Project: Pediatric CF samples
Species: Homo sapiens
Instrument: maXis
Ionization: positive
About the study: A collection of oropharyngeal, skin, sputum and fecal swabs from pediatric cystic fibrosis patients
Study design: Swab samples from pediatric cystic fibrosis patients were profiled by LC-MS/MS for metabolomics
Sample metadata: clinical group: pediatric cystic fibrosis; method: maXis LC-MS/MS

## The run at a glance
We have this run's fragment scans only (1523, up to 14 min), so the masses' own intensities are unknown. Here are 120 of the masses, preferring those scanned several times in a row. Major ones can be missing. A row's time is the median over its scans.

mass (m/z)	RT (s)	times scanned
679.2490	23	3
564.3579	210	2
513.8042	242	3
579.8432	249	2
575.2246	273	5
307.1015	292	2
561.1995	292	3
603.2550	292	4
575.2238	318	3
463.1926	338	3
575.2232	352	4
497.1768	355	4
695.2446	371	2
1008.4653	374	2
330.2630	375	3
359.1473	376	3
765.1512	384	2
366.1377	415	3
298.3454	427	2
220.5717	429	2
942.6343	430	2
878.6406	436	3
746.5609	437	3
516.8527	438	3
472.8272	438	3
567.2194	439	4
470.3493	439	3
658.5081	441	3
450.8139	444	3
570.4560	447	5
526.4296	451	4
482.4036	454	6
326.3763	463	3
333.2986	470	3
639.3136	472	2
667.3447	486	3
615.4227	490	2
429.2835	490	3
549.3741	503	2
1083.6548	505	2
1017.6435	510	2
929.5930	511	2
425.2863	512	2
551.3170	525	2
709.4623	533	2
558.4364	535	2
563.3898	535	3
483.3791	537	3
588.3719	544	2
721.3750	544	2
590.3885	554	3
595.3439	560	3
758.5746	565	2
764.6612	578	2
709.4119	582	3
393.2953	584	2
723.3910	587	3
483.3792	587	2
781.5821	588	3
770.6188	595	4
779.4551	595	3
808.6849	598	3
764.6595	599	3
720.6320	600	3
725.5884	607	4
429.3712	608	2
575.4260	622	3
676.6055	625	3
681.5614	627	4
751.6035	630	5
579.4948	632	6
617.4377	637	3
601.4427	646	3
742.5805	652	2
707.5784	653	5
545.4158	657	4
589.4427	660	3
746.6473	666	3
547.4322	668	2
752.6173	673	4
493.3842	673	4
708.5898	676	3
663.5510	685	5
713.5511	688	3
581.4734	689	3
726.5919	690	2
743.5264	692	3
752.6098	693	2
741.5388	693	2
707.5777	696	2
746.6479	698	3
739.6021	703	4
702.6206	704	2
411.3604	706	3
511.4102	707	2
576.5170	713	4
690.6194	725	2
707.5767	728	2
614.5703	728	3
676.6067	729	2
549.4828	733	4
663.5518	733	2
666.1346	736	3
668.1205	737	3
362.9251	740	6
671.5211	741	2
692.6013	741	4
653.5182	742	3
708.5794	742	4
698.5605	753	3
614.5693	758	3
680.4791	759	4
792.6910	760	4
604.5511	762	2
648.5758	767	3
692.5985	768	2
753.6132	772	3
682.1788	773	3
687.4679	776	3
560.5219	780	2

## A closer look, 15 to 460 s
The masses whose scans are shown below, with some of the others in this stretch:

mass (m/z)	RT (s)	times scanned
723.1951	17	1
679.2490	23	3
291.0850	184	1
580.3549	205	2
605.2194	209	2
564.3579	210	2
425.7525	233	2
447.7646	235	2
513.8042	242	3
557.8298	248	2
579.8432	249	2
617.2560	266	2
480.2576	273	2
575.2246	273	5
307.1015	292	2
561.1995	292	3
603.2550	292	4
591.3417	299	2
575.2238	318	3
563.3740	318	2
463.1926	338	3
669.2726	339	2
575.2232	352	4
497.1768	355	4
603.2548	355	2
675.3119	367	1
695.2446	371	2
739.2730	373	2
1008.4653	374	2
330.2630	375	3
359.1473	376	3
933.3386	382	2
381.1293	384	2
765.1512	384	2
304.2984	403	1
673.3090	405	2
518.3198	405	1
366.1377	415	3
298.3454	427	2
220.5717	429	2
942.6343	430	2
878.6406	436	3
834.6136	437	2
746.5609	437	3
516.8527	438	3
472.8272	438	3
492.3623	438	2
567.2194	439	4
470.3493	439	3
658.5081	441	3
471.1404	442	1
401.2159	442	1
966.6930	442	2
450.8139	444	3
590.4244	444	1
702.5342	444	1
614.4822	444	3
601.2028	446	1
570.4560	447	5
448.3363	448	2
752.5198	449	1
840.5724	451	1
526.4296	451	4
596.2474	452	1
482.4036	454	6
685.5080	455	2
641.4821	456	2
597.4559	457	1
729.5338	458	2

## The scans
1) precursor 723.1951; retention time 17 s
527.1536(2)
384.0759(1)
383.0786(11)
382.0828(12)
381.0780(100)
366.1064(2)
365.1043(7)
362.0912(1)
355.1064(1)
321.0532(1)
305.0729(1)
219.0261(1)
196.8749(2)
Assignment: Best formula C23H39N4O20P as [M+H]+; not identified further.

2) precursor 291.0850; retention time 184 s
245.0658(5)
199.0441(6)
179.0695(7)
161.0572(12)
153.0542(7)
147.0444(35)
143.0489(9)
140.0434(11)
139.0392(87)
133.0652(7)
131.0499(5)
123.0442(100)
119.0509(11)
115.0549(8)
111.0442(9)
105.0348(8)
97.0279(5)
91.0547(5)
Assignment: [M+H]+ of C15H14O6. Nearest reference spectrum epicatechin, Oc1cc(O)c2c(c1)OC(c1ccc(O)c(O)c1)C(O)C2; the fit is partial, so an isomer is as likely. The isomer 3`,4,4`,5,7-Pentahydroxyflavan (Oc1cc(O)c2c(c1)OC(c1ccc(O)c(O)c1)CC2O) fits about as well.
Annotated peaks: 179.0695: C10H11O3+ | 153.0542: C8H9O3+ | 147.0444: C9H7O2+ | 143.0489: C10H7O+ | 139.0392: C7H7O3+ | 133.0652: C9H9O+ | 123.0442: C7H7O2+ | 111.0442: C6H7O2+

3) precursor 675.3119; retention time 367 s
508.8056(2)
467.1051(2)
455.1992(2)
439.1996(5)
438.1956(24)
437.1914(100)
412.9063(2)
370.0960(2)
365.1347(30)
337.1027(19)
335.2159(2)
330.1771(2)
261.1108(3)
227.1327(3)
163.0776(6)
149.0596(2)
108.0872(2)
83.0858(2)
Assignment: Unassigned.

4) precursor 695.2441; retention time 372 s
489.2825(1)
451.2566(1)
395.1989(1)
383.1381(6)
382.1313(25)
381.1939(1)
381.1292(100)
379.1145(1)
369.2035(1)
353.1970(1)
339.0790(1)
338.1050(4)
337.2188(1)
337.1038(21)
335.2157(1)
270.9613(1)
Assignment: Precursor ion composition C27H43N4O15S+; no structure assigned.

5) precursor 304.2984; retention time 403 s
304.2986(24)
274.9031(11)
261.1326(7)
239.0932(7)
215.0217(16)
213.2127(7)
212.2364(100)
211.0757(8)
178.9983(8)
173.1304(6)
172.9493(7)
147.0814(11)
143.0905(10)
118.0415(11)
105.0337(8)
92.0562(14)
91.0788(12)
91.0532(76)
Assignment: Composition C21H38N+; not identified further. Confidence 0.99.
Annotated peaks: 304.2986: C21H38N+ (precursor) | 212.2364: C14H30N+ | 91.0532: C7H7+

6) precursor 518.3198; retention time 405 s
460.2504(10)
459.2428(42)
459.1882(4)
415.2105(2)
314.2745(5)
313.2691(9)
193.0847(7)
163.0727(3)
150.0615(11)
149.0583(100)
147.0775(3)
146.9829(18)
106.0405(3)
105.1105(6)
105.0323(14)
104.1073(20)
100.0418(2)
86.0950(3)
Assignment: Likely the lipid LPC 16:0 (C24H50NO7P, [M+Na]+). A better scan would help confirm this. Confidence 0.90.
Annotated peaks: 193.0847: C11H13O3+ | 149.0583: C9H9O2+ | 146.9829: C4H4O4P+ | 105.0323: C7H5O+ | 104.1073: C5H14NO+

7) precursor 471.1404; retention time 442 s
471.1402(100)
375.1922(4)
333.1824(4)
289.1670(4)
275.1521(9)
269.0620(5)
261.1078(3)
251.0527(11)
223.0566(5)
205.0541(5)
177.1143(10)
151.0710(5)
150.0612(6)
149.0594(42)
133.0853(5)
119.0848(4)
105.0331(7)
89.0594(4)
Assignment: Small ions: 119.0848 C9H11+, 89.0594 C4H9O2+.

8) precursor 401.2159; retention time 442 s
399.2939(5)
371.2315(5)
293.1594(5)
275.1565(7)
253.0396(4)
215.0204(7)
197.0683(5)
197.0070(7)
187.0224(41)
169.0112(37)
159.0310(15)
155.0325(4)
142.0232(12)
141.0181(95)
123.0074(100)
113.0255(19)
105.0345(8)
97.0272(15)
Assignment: Ion C20H33O8+, likely [M+H]+ of C20H32O8; structure open. Confidence 0.88.
Annotated peaks: 293.1594: C13H25O7+ | 197.0070: C8H5O6+ | 187.0224: C7H7O6+ | 155.0325: C7H7O4+ | 141.0181: C6H5O4+ | 97.0272: C5H5O2+

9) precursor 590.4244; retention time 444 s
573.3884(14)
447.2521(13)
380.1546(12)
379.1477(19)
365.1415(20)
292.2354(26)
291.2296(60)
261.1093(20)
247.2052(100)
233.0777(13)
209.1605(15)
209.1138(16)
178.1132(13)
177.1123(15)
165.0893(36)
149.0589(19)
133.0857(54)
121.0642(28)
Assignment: Tentatively CCCCCCCCCc1ccc(OCCOCCOCCOCCOCCOCCOCCOCCO)cc1 (C31H56O9, [M+NH4]+). Confidence 0.63. Likely class: Phenol ethers.
Possible structures for C31H56O9 [M+NH4]+ (probability): 63% CCCCCCCCCc1ccc(OCCOCCOCCOCCOCCOCCOCCOCCO)cc1 | 5% CCCCCCCCCc1ccccc1OCCOCCOCCOCCOCCOCCOCCOCCO | 4% CCCCCCC(C)(C)c1ccc(OCCOCCOCCOCCOCCOCCOCCOCCO)cc1 | 3% CC(C)CCCCCCc1cccc(OCCOCCOCCOCCOCCOCCOCCOCCO)c1 | 25% not listed
Annotated peaks: 291.2296: C19H31O2+ | 247.2052: C17H27O+ | 149.0589: C9H9O2+ | 121.0642: C8H9O+

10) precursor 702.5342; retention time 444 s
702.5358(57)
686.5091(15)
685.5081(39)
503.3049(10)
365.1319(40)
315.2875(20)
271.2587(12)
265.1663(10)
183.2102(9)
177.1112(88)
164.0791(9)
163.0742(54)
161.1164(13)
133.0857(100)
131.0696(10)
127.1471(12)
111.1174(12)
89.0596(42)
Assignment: Ion C35H76NO12+, likely [M+NH4]+ of C35H72O12; structure open. Confidence 0.74.
Possible structures for C35H72O12 [M+NH4]+ (probability): 20% CCCCCCCCCCCCCOCCOCCOCCOCCOCCOCCOCCOCCOCCOCCOCCO | 4% CC(C)CCCCCCCCCCOCCOCCOCCOCCOCCOCCOCCOCCOCCOCCOCCO | 76% not listed
Annotated peaks: 702.5358: C35H76NO12+ (precursor) | 685.5081: C35H73O12+ | 503.3049: C22H47O12+ | 315.2875: C19H39O3+ | 265.1663: C15H23NO3+• | 183.2102: C13H27+ | 177.1112: C8H17O4+ | 163.0742: C10H11O2+ | 161.1164: C8H17O3+ | 133.0857: C6H13O3+ | 131.0696: C6H11O3+ | 127.1471: C9H19+ | 111.1174: C8H15+ | 89.0596: C4H9O2+

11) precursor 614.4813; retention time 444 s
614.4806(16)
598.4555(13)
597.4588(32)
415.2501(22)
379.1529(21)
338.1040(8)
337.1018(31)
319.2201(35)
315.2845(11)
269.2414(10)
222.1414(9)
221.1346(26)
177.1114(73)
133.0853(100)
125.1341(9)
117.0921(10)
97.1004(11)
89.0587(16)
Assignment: Ion C31H68NO10+, likely [M+NH4]+ of C31H64O10; structure open. A better scan would help confirm this. Confidence 0.92.
Annotated peaks: 614.4806: C31H68NO10+ (precursor) | 177.1114: C8H17O4+ | 133.0853: C6H13O3+ | 97.1004: C7H13+ | 89.0587: C4H9O2+

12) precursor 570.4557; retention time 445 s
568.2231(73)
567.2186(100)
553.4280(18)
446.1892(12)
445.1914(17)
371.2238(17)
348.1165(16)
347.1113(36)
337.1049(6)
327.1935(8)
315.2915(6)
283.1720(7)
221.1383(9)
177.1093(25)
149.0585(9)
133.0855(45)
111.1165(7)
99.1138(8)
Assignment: Tentative composition C29H64NO9+. A better scan would help confirm this. Some main peaks are unassigned, so the spectrum may be mixed.

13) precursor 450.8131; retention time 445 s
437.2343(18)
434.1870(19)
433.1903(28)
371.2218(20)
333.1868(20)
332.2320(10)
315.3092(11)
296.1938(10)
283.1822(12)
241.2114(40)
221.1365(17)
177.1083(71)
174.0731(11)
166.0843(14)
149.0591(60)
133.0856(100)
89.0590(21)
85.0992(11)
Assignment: Small ions: 133.0856 C6H13O3+, 89.0590 C4H9O2+. Possible markers: 133.0856 (polyethylene glycol unit), 89.0590 (polyethylene glycol unit).

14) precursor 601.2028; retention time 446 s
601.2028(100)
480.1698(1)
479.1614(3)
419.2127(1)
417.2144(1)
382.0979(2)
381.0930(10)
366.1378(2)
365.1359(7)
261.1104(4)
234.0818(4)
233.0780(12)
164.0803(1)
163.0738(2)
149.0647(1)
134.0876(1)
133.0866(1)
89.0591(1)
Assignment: Tentative composition C32H34NaO10+. A better scan would help confirm this. Confidence 0.81.
Annotated peaks: 601.2028: C32H34NaO10+ (precursor) | 381.0930: C19H18NaO7+ | 261.1104: C15H17O4+ | 233.0780: C11H14NaO4+ | 89.0591: C4H9O2+

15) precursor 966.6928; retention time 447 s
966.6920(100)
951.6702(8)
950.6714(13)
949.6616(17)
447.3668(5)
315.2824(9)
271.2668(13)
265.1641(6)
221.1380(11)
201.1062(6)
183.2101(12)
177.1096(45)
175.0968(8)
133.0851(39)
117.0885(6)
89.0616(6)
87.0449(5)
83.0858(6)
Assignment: Small ions: 83.0858 C6H11+.

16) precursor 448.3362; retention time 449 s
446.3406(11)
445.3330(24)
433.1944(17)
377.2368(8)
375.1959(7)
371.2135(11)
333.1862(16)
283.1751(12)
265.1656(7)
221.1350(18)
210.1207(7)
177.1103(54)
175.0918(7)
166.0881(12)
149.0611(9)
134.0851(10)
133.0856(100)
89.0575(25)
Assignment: Small ions: 133.0856 C6H13O3+. Possible markers: 133.0856 (polyethylene glycol unit).

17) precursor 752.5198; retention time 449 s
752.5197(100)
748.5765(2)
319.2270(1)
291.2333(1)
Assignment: Tentative composition C42H75NO8P+. A better scan would help confirm this.

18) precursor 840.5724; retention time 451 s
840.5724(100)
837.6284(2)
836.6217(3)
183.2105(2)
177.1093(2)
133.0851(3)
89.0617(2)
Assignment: Tentative composition C46H83NO10P+. A better scan would help confirm this.

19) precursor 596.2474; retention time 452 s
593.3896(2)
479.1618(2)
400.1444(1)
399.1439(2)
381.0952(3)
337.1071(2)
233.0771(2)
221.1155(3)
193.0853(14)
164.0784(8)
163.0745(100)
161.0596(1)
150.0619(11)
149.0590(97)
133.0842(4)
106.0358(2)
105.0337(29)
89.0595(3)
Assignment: Ion C32H38NO10+, likely [M+NH4]+ of C32H34O10; structure open. Confidence 0.90.
Annotated peaks: 193.0853: C11H13O3+ | 163.0745: C10H11O2+ | 149.0590: C9H9O2+ | 105.0337: C7H5O+

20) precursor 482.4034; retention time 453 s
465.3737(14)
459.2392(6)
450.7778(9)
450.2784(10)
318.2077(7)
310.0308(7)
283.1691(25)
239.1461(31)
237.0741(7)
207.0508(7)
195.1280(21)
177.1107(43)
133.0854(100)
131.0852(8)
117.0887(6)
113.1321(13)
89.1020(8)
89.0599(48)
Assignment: Ion C25H56NO7+, likely [M+NH4]+ of C25H52O7; structure open. Confidence 0.92. Likely class: Organooxygen compounds. A better scan would help confirm this.
Possible structures for C25H52O7 [M+NH4]+ (probability): 16% CCCCCCCCCCCCCOCCOCCOCCOCCOCCOCCO | 12% CC(C)CCCCCCCCCCOCCOCCOCCOCCOCCOCCO | 72% not listed
Annotated peaks: 131.0852: C10H11+ | 113.1321: C8H17+

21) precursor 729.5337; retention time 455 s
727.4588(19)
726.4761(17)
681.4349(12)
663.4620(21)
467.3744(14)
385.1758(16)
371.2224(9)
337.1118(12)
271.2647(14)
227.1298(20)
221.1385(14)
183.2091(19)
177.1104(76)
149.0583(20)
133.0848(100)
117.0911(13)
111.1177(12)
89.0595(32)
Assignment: Ion C37H77O13+, likely [M+H]+ of C37H76O13; structure open.

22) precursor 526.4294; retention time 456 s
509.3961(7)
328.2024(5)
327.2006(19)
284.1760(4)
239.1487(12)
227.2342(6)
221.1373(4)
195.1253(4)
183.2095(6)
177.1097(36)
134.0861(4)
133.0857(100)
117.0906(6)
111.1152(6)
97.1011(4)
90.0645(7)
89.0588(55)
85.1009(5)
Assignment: Ion C27H60NO8+, likely [M+NH4]+ of C27H56O8; structure open. Confidence 0.94. Likely class: Organooxygen compounds.
Possible structures for C27H56O8 [M+NH4]+ (probability): 19% CCCCCCCCCCCCCOCCOCCOCCOCCOCCOCCOCCO | 10% CCCCCCCCCCCC(C)OCCOCCOCCOCCOCCOCCOCCO (in silico) | 71% not listed
Annotated peaks: 327.2006: C14H31O8+ | 239.1487: C10H23O6+ | 183.2095: C13H27+ | 117.0906: C6H13O2+ | 97.1011: C7H13+ | 85.1009: C6H13+

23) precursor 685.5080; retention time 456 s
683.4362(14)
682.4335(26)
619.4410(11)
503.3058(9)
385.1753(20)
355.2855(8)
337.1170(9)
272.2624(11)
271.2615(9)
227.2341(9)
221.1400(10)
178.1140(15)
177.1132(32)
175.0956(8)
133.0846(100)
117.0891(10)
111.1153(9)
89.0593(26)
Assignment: Tentative composition C35H73O12+. A better scan would help confirm this.

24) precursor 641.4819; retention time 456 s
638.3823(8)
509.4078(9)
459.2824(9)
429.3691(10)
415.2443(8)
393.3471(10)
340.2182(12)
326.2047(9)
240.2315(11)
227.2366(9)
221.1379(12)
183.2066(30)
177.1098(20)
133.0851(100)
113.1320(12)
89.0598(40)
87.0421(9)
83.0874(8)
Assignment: Ion C33H69O11+, likely [M+H]+ of C33H68O11; structure open. Confidence 0.74.
Possible structures for C33H68O11 [M+H]+ (probability): 37% C13-Alcohol-10-ethoxylate, CCCCCCCCCCCCCOCCOCCOCCOCCOCCOCCOCCOCCOCCOCCO | 63% not listed
Annotated peaks: 227.2366: C15H31O+ | 221.1379: C10H21O5+ | 133.0851: C6H13O3+ | 113.1320: C8H17+ | 89.0598: C4H9O2+

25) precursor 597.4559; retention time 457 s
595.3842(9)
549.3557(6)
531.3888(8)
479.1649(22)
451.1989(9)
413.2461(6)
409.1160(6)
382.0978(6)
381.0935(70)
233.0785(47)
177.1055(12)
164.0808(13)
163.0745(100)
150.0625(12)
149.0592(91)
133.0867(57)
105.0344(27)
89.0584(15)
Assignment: Tentative composition C31H65O10+. A better scan would help confirm this.

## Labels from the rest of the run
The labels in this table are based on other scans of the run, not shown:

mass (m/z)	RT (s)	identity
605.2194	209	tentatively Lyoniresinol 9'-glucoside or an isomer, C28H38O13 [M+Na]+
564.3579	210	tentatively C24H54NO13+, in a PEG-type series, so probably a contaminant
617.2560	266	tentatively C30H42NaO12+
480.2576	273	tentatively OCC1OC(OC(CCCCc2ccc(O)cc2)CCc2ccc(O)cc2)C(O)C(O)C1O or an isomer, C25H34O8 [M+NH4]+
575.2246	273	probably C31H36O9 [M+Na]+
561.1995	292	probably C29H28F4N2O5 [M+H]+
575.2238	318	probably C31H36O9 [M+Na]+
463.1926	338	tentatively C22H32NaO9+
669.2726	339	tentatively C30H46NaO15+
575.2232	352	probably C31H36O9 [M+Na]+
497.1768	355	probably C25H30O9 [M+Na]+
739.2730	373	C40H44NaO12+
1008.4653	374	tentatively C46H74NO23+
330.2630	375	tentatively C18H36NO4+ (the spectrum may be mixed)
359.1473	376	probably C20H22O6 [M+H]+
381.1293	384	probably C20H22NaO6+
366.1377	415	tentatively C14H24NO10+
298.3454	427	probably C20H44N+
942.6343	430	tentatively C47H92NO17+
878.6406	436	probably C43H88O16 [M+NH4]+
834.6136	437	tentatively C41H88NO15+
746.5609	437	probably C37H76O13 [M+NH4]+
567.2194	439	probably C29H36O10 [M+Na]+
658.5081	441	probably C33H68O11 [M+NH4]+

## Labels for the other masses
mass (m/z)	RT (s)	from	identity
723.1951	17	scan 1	probably C23H39N4O20P [M+H]+
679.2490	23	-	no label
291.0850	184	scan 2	tentatively epicatechin or an isomer, C15H14O6 [M+H]+
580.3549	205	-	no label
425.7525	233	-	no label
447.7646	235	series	likely an ethoxylated polymer, one of a series 44.026 Da apart in neutral mass
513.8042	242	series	likely an ethoxylated polymer, one of a series 44.026 Da apart in neutral mass
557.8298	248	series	likely an ethoxylated polymer, one of a series 44.026 Da apart in neutral mass
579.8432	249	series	likely an ethoxylated polymer, one of a series 44.026 Da apart in neutral mass
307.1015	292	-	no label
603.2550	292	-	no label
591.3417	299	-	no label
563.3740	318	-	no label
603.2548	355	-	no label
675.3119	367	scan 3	no label
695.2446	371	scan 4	C27H43N4O15S+
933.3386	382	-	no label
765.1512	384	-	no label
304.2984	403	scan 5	C21H38N+
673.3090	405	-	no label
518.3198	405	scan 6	likely LPC 16:0, C24H50NO7P [M+Na]+
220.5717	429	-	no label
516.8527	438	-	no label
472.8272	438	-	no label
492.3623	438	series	likely an ethoxylated polymer, one of a series 44.026 Da apart in neutral mass
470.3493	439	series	likely an ethoxylated polymer, one of a series 44.026 Da apart in neutral mass
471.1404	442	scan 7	no label
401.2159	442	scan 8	probably C20H32O8 [M+H]+
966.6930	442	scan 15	no label
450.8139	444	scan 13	no label
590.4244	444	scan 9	tentatively CCCCCCCCCc1ccc(OCCOCCOCCOCCOCCOCCOCCOCCO)cc1, C31H56O9 [M+NH4]+, usually a lab contaminant
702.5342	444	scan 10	probably C35H72O12 [M+NH4]+
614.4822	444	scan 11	probably C31H64O10 [M+NH4]+
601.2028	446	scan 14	tentatively C32H34NaO10+
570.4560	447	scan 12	tentatively C29H64NO9+ (the spectrum may be mixed)
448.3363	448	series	likely an ethoxylated polymer, one of a series 44.026 Da apart in neutral mass
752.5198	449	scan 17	tentatively C42H75NO8P+
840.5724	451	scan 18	tentatively C46H83NO10P+
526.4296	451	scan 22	probably C27H56O8 [M+NH4]+
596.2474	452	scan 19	probably C32H34O10 [M+NH4]+
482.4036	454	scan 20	probably C25H52O7 [M+NH4]+
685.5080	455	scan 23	tentatively C35H73O12+
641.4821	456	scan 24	probably C33H68O11 [M+H]+
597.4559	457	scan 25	tentatively C31H65O10+
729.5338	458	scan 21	probably C37H76O13 [M+H]+